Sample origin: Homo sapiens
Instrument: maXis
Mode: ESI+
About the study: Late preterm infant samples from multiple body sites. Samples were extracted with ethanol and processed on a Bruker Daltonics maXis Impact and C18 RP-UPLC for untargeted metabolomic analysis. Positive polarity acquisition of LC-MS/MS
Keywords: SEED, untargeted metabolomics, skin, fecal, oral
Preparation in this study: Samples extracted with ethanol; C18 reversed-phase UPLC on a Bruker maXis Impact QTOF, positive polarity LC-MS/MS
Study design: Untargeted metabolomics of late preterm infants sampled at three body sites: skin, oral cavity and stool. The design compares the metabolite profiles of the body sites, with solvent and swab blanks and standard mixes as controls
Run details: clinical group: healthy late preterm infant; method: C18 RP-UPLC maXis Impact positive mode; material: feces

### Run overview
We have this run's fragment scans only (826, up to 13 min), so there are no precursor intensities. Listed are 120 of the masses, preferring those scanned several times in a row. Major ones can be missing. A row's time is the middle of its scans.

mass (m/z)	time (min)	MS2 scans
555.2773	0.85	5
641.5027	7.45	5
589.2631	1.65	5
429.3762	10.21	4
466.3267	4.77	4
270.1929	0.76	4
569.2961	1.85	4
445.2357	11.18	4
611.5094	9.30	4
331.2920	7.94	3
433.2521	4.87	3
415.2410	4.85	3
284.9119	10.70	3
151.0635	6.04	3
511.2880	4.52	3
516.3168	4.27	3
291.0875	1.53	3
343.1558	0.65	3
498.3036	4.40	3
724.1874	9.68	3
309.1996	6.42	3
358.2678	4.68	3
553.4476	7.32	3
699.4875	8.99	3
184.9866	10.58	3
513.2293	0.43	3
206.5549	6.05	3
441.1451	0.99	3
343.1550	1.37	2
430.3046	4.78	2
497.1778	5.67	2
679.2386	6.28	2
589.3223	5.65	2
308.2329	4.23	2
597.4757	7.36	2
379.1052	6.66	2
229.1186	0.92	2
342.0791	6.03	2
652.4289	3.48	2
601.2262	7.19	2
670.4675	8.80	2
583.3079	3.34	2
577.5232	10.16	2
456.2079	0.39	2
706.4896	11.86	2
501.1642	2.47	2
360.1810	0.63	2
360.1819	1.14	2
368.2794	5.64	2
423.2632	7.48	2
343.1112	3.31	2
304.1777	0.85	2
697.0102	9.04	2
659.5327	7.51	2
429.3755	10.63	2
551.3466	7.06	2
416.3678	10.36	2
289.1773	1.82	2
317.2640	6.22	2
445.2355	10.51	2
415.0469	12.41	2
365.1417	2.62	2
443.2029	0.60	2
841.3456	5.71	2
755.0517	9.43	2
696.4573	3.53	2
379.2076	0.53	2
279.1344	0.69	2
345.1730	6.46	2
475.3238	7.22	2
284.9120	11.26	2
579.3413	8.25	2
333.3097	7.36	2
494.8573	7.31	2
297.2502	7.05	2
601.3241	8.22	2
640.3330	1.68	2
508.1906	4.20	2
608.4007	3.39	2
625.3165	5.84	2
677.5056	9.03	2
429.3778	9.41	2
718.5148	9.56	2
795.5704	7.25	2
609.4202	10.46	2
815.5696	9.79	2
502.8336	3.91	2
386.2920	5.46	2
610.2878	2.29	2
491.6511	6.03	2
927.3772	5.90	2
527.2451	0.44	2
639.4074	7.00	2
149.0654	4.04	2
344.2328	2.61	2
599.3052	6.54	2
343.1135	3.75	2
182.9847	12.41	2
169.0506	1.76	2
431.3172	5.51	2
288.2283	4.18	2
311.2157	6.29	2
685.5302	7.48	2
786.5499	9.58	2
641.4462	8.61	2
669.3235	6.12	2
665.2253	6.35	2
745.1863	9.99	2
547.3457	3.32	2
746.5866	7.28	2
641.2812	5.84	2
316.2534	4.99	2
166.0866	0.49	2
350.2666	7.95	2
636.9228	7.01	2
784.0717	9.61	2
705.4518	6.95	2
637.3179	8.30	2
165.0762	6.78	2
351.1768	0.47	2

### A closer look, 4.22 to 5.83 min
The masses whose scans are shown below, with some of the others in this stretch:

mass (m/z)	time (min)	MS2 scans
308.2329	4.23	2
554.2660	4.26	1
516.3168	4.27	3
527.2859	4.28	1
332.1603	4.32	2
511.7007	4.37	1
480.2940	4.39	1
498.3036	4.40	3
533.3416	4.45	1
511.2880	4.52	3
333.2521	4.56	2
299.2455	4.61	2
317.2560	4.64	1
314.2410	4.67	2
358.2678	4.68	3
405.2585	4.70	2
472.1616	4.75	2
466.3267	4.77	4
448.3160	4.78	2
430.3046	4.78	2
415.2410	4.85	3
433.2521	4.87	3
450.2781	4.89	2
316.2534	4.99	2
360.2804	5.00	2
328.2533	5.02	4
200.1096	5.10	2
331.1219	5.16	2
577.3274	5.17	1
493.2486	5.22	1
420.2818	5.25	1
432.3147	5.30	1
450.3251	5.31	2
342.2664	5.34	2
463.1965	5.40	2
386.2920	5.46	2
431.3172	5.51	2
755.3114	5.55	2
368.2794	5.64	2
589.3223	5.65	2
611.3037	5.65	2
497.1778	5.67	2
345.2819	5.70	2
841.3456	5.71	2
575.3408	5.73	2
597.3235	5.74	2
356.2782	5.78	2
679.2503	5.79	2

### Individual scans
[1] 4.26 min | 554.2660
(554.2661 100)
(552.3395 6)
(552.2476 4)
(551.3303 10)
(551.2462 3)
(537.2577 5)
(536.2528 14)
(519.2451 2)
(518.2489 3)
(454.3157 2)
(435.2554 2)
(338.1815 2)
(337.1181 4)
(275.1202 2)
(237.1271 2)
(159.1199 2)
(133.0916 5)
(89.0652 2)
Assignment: Losses from the precursor: H2O to 536.2528, 2 H2O to 518.2489. No formula scored well. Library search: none.

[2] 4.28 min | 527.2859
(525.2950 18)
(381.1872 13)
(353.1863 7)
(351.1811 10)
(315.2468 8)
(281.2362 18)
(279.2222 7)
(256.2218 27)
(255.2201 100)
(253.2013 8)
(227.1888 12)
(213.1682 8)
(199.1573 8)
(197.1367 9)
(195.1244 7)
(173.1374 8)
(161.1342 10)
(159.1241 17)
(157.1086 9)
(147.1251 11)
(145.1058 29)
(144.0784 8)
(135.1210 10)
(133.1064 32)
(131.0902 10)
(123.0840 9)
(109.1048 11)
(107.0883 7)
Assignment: Ion formula probably C27H43O10+. A better scan would help confirm this. Some main peaks are unassigned, so the spectrum may be mixed.

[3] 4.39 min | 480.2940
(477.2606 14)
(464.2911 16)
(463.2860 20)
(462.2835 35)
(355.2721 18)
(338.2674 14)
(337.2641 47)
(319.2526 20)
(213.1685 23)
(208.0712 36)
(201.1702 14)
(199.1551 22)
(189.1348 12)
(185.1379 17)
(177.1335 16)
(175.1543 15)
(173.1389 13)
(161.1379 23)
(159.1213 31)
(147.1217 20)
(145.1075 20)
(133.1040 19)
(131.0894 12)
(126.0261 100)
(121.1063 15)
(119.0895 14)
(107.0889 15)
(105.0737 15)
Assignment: Losses from the precursor: H2O to 462.2835. No formula scored well. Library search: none.

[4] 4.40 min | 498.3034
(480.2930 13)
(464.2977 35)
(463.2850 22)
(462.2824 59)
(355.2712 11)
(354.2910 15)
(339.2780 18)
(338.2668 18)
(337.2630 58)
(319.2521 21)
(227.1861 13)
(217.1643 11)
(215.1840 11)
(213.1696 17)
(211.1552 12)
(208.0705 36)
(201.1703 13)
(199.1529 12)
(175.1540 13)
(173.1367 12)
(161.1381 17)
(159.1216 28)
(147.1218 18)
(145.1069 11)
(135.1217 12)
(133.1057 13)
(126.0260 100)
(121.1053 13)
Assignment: Losses from the precursor: H2O to 480.2930, 2 H2O to 462.2824. No formula scored well. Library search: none.

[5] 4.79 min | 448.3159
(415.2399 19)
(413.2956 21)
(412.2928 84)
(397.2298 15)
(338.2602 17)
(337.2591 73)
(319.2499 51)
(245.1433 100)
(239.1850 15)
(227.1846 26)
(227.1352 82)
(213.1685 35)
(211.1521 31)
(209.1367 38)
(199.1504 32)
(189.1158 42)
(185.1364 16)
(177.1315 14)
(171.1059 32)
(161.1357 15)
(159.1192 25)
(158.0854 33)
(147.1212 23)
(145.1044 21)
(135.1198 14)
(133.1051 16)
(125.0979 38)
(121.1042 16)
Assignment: Losses from the precursor: 2 H2O to 412.2928. No formula scored well. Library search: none.

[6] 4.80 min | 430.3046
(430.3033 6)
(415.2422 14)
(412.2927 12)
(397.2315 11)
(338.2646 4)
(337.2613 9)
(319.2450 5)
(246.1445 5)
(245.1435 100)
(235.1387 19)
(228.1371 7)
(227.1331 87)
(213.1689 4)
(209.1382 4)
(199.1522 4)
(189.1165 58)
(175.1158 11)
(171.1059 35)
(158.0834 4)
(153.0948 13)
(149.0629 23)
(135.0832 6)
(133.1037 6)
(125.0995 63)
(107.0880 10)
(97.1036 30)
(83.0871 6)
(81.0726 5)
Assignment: Losses from the precursor: H2O to 412.2927. Small ions: 97.1036 C7H13+, 83.0871 C6H11+. No formula scored well. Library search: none.

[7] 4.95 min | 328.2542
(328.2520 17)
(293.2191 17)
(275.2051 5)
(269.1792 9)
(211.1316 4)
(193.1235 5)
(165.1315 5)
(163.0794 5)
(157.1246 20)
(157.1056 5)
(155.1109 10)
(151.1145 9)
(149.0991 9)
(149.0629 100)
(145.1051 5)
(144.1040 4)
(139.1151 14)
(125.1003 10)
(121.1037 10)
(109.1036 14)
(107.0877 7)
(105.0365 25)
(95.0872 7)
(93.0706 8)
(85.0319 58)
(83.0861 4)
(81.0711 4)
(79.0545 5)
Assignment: Losses from the precursor: H2O + NH3 to 293.2191. Small ions: 109.1036 C8H13+, 107.0877 C8H11+, 95.0872 C7H11+. No formula scored well. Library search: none.

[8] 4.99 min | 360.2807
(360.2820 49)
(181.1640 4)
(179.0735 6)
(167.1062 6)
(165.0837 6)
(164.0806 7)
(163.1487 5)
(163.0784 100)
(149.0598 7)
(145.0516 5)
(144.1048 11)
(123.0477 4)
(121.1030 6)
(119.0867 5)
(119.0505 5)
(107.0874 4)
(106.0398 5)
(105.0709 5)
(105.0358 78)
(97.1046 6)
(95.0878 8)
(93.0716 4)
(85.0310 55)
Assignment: Small ions: 121.1030 C9H13+, 95.0878 C7H11+. No formula scored well. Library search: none.

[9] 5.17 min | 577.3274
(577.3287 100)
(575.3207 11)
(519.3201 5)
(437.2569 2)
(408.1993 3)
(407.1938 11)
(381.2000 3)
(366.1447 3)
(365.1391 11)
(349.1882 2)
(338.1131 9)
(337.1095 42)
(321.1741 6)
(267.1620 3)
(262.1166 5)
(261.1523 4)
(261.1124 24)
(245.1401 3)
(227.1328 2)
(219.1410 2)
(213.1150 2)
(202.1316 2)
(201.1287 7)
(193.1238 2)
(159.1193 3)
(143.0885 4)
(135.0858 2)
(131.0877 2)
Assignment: C26H50NaO12+; most likely C26H50O12 as [M+Na]+. No structure assigned. This ion alone may not settle the call.
Peak formulas, by exact mass: 131.0877: C10H11+; 159.1193: C12H15+; 193.1238: C12H17O2+; 201.1287: C14H17O+; 213.1150: C11H17O4+; 219.1410: C14H19O2+; 261.1523: C16H21O3+; 267.1620: C15H23O4+; 337.1095: C11H22NaO10+; 437.2569: C24H37O7+; 577.3287: C26H50NaO12+ (precursor)

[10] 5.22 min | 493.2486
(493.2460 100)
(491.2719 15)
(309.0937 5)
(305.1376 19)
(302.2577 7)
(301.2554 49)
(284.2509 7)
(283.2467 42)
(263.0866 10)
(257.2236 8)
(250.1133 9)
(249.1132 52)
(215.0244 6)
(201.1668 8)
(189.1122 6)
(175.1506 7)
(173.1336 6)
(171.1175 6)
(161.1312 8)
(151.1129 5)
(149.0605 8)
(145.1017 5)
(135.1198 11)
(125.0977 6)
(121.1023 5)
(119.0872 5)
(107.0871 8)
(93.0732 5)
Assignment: Small ions: 121.1023 C9H13+, 107.0871 C8H11+. No formula scored well. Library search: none.

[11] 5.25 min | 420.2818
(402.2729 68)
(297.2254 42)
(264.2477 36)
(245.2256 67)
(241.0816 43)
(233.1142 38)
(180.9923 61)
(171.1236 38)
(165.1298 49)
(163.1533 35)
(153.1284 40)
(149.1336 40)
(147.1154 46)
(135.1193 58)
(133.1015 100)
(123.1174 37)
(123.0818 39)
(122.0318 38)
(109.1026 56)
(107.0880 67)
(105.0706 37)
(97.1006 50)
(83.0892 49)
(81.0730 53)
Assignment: C21H42NO5S+; most likely C21H41NO5S as [M+H]+. No structure assigned. A better scan would help confirm this.
Peak formulas, by exact mass: 97.1006: C7H13+; 105.0706: C8H9+; 107.0880: C8H11+; 109.1026: C8H13+; 123.0818: C8H11O+; 123.1174: C9H15+; 133.1015: C10H13+; 135.1193: C10H15+; 149.1336: C11H17+; 153.1284: C10H17O+; 165.1298: C11H17O+; 245.2256: C18H29+; 297.2254: C18H33OS+; 402.2729: C21H40NO4S+

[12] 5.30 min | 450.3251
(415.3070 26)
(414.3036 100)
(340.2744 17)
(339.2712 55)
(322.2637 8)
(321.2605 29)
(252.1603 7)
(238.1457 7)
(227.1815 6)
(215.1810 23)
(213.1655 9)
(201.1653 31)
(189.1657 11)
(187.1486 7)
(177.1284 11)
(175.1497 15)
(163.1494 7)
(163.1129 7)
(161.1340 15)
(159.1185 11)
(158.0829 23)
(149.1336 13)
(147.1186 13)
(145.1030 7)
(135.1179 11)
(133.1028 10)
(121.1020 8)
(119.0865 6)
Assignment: [M+H]+, C26H43NO5, CC(CCC(=O)NCC(=O)O)C1CCC2C3C(O)CC4CC(O)CCC4(C)C3CCC12C, Glycoursodeoxycholic acid [level 2] The spectrum does not separate it from glycodeoxycholic acid (CC(CCC(=O)NCC(=O)O)C1CCC2C3CCC4CC(O)CCC4(C)C3CC(O)C12C). Compound class: Steroids and steroid derivatives.
Peak formulas, by exact mass: 119.0865: C9H11+; 121.1020: C9H13+; 133.1028: C10H13+; 135.1179: C10H15+; 145.1030: C11H13+; 147.1186: C11H15+; 149.1336: C11H17+; 158.0829: C7H12NO3+; 159.1185: C12H15+; 161.1340: C12H17+; 163.1129: C11H15O+; 163.1494: C12H19+; 175.1497: C13H19+; 177.1284: C12H17O+; 187.1486: C14H19+; 189.1657: C14H21+; 201.1653: C15H21+; 213.1655: C16H21+; 215.1810: C16H23+; 227.1815: C17H23+; 238.1457: C13H20NO3+; 252.1603: C14H22NO3+; 321.2605: C24H33+; 339.2712: C24H35O+; 414.3036: C26H40NO3+

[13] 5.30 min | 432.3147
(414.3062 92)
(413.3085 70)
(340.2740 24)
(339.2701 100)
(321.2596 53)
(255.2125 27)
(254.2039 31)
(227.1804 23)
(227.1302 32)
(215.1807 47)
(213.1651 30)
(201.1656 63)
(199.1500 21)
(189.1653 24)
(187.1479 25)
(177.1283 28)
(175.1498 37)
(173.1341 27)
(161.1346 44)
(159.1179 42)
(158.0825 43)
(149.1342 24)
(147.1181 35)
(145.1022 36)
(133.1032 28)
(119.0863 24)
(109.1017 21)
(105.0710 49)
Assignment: Appears at about the same time as scan 12, and together they fit one molecule, C26H43NO5, as [M+H]+ there and [M+H-H2O]+ here. [M+H-H2O]+ of C26H43NO5; probably Glycoursodeoxycholic acid, CC(CCC(=O)NCC(=O)O)C1CCC2C3C(O)CC4CC(O)CCC4(C)C3CCC12C or a near isomer. Class: Steroids and steroid derivatives.
Candidates, with the chance of each: 14% Glycoursodeoxycholic acid, CC(CCC(=O)NCC(=O)O)C1CCC2C3C(O)CC4CC(O)CCC4(C)C3CCC12C as [M+H-H2O]+; 6% CC(CCC(=O)NCC(=O)O)C1CCC2C3CC=C4CC(O)CCC4(C)C3CCC12C as [M+H]+; 4% Glycohyodeoxycholic acid, CC(CCC(=O)NCC(=O)O)C1CCC2C3CC(O)C4CC(O)CCC4(C)C3CCC12C as [M+H-H2O]+; 76% something else
Peak formulas, by exact mass: 105.0710: C8H9+; 109.1017: C8H13+; 119.0863: C9H11+; 133.1032: C10H13+; 145.1022: C11H13+; 147.1181: C11H15+; 149.1342: C11H17+; 158.0825: C7H12NO3+; 159.1179: C12H15+; 161.1346: C12H17+; 173.1341: C13H17+; 175.1498: C13H19+; 177.1283: C12H17O+; 187.1479: C14H19+; 189.1653: C14H21+; 199.1500: C15H19+; 201.1656: C15H21+; 213.1651: C16H21+; 215.1807: C16H23+; 227.1302: C12H19O4+; 227.1804: C17H23+; 255.2125: C19H27+; 321.2596: C24H33+; 339.2701: C24H35O+; 414.3062: C26H40NO3+

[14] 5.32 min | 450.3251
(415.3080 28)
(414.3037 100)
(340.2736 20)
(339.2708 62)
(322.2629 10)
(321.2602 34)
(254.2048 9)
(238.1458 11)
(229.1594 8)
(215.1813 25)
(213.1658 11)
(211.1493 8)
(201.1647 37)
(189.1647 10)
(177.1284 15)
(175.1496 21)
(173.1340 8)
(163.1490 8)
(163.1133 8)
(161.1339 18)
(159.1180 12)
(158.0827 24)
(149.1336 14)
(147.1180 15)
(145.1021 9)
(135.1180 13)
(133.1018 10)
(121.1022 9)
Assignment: Putatively Glycoursodeoxycholic acid (C26H43NO5, [M+H]+): C12C(O)CC3CC(O)CCC3(C)C1CCC1(C)C(C(C)CCC(=O)NCC(=O)O)CCC21 Alternative with the same formula: glycodeoxycholic acid (CC(CCC(=O)NCC(=O)O)C1CCC2C3CCC4CC(O)CCC4(C)C3CC(O)C12C). Compound class: Lipids and lipid-like molecules / Steroids and steroid derivatives.
Peak formulas, by exact mass: 121.1022: C9H13+; 133.1018: C10H13+; 135.1180: C10H15+; 145.1021: C11H13+; 147.1180: C11H15+; 149.1336: C11H17+; 158.0827: C7H12NO3+; 159.1180: C12H15+; 161.1339: C12H17+; 163.1133: C11H15O+; 163.1490: C12H19+; 173.1340: C13H17+; 175.1496: C13H19+; 177.1284: C12H17O+; 189.1647: C14H21+; 201.1647: C15H21+; 211.1493: C16H19+; 213.1658: C16H21+; 215.1813: C16H23+; 229.1594: C16H21O+; 238.1458: C13H20NO3+; 321.2602: C24H33+; 339.2708: C24H35O+; 414.3037: C26H40NO3+

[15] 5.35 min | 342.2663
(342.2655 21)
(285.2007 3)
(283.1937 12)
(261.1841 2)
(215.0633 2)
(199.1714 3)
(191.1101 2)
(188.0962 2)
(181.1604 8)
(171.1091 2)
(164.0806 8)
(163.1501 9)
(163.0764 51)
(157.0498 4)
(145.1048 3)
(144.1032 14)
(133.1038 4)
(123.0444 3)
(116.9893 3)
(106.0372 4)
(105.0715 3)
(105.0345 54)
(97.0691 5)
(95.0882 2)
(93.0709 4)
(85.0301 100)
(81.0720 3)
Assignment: acylcarnitine; CAR 12:1; C19H35NO4; [M+H]+. The chain is known only by its carbons and double bonds.
Peak formulas, by exact mass: 85.0301: C4H5O2+; 105.0345: C7H5O+; 144.1032: C7H14NO2+; 157.0498: C7H9O4+; 163.0764: C10H11O2+; 163.1501: C12H19+; 181.1604: C12H21O+; 283.1937: C16H27O4+; 342.2655: C19H36NO4+ (precursor)

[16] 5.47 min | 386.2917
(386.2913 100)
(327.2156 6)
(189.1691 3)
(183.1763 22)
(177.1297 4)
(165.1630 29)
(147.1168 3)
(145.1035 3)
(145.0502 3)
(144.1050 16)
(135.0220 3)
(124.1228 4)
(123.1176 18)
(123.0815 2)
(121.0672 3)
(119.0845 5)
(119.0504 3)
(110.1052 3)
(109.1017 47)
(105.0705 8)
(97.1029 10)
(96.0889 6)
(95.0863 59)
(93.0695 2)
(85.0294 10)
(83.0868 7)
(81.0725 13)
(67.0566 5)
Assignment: The ion is C21H40NO5+.
Peak formulas, by exact mass: 83.0868: C6H11+; 85.0294: C4H5O2+; 93.0695: C7H9+; 95.0863: C7H11+; 97.1029: C7H13+; 105.0705: C8H9+; 109.1017: C8H13+; 119.0504: C8H7O+; 119.0845: C9H11+; 121.0672: C8H9O+; 123.0815: C8H11O+; 123.1176: C9H15+; 145.0502: C6H9O4+; 145.1035: C11H13+; 147.1168: C11H15+; 165.1630: C12H21+; 177.1297: C12H17O+; 183.1763: C12H23O+; 327.2156: C18H31O5+; 386.2913: C21H40NO5+ (precursor)

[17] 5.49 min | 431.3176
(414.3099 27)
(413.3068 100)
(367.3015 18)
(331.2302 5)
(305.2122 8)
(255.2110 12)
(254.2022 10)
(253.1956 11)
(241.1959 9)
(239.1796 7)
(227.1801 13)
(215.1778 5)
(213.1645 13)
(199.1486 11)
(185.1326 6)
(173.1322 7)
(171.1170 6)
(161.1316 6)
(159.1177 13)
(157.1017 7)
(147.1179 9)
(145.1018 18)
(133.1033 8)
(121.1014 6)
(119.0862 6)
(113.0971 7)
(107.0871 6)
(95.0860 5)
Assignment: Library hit: CC(CCCC(CO)C(=O)O)C1CCC2C3C(O)CC4CC(O)CCC4(C)C3CC(O)C12C; C27H46O6; [M+H-2H2O]+. Isomers are not excluded.
Peak formulas, by exact mass: 95.0860: C7H11+; 107.0871: C8H11+; 119.0862: C9H11+; 121.1014: C9H13+; 133.1033: C10H13+; 145.1018: C11H13+; 147.1179: C11H15+; 157.1017: C12H13+; 159.1177: C12H15+; 161.1316: C12H17+; 171.1170: C13H15+; 173.1322: C13H17+; 185.1326: C14H17+; 199.1486: C15H19+; 213.1645: C16H21+; 227.1801: C17H23+; 239.1796: C18H23+; 241.1959: C18H25+; 253.1956: C19H25+; 255.2110: C19H27+; 305.2122: C19H29O3+; 331.2302: C21H31O3+; 413.3068: C27H41O3+

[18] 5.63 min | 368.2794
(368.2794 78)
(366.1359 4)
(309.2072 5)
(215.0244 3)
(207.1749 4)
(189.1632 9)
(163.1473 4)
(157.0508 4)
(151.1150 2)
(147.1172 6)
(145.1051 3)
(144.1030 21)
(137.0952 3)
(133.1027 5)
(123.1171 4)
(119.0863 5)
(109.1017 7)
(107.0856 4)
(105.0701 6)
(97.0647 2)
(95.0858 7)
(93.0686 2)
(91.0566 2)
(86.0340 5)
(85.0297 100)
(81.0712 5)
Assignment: Level 3: CAR 14:2 | C21H37NO4 | [M+H]+.
Peak formulas, by exact mass: 81.0712: C6H9+; 85.0297: C4H5O2+; 95.0858: C7H11+; 105.0701: C8H9+; 109.1017: C8H13+; 119.0863: C9H11+; 123.1171: C9H15+; 133.1027: C10H13+; 144.1030: C7H14NO2+; 147.1172: C11H15+; 157.0508: C7H9O4+; 163.1473: C12H19+; 189.1632: C14H21+; 207.1749: C14H23O+; 309.2072: C18H29O4+; 368.2794: C21H38NO4+ (precursor)

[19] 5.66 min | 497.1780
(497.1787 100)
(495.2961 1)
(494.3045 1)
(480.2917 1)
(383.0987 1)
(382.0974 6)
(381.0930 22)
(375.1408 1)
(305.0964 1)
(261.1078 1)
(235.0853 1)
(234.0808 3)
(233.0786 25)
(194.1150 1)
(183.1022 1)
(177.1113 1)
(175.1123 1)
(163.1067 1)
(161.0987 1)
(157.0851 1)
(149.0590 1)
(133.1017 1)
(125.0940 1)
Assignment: C25H30NaO9+; most likely C25H30O9 as [M+Na]+. No structure assigned. Class: Benzene and substituted derivatives.
Peak formulas, by exact mass: 233.0786: C11H14NaO4+; 381.0930: C19H18NaO7+; 497.1787: C25H30NaO9+ (precursor)

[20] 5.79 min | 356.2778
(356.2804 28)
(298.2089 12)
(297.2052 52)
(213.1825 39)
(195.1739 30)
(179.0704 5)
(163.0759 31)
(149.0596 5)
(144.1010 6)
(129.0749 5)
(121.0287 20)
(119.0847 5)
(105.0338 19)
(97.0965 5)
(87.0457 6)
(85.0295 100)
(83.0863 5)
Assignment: The ion is C20H38NO4+. Class: Fatty Acyls.
Peak formulas, by exact mass: 83.0863: C6H11+; 85.0295: C4H5O2+; 87.0457: C4H7O2+; 105.0338: C7H5O+; 119.0847: C9H11+; 121.0287: C7H5O2+; 144.1010: C7H14NO2+; 149.0596: C9H9O2+; 163.0759: C10H11O2+; 179.0704: C10H11O3+; 195.1739: C13H23O+; 297.2052: C17H29O4+; 356.2804: C20H38NO4+ (precursor)

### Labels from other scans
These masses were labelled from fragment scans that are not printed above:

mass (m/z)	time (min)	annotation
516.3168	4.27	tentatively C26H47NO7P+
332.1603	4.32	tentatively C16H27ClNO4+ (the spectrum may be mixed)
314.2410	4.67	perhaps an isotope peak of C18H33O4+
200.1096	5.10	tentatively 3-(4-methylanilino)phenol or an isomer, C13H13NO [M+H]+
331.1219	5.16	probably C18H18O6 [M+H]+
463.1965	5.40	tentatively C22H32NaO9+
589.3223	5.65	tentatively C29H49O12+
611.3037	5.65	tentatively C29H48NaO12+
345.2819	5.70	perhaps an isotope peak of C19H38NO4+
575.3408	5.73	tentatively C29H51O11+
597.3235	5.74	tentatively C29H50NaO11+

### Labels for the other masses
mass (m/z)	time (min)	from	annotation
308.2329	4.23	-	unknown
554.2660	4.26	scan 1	unknown
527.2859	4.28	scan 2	tentatively C27H43O10+ (the spectrum may be mixed)
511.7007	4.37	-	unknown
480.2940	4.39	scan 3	unknown
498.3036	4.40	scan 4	unknown
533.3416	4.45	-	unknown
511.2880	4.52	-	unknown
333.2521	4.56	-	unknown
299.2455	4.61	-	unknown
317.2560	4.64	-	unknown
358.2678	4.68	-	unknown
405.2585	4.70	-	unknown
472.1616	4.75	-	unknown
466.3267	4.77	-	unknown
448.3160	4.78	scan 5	unknown
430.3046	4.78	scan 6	unknown
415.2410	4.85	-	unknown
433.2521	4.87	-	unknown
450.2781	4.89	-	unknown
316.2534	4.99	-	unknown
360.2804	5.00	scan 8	unknown
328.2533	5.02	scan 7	unknown
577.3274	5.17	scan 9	probably C26H50O12 [M+Na]+
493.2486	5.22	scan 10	unknown
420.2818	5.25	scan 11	probably C21H41NO5S [M+H]+
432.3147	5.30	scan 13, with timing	probably [M+H-H2O]+ of the molecule that gives 450.3251 (putatively Glycoursodeoxycholic acid or an isomer)
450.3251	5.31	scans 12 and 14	putatively Glycoursodeoxycholic acid or an isomer, C26H43NO5 [M+H]+
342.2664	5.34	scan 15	CAR 12:1, C19H35NO4 [M+H]+
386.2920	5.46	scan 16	C21H40NO5+
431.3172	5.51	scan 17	putatively CC(CCCC(CO)C(=O)O)C1CCC2C3C(O)CC4CC(O)CCC4(C)C3CC(O)C12C, C27H46O6 [M+H-2H2O]+
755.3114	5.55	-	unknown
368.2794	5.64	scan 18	CAR 14:2, C21H37NO4 [M+H]+
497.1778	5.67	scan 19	probably C25H30O9 [M+Na]+
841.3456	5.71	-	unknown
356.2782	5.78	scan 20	C20H38NO4+
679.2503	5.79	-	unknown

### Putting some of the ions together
- At 5.31 min, 2 masses probably come from one molecule, putatively Glycoursodeoxycholic acid or an isomer (C26H43NO5): 450.3251 [M+H]+ and 432.3147 [M+H-H2O]+.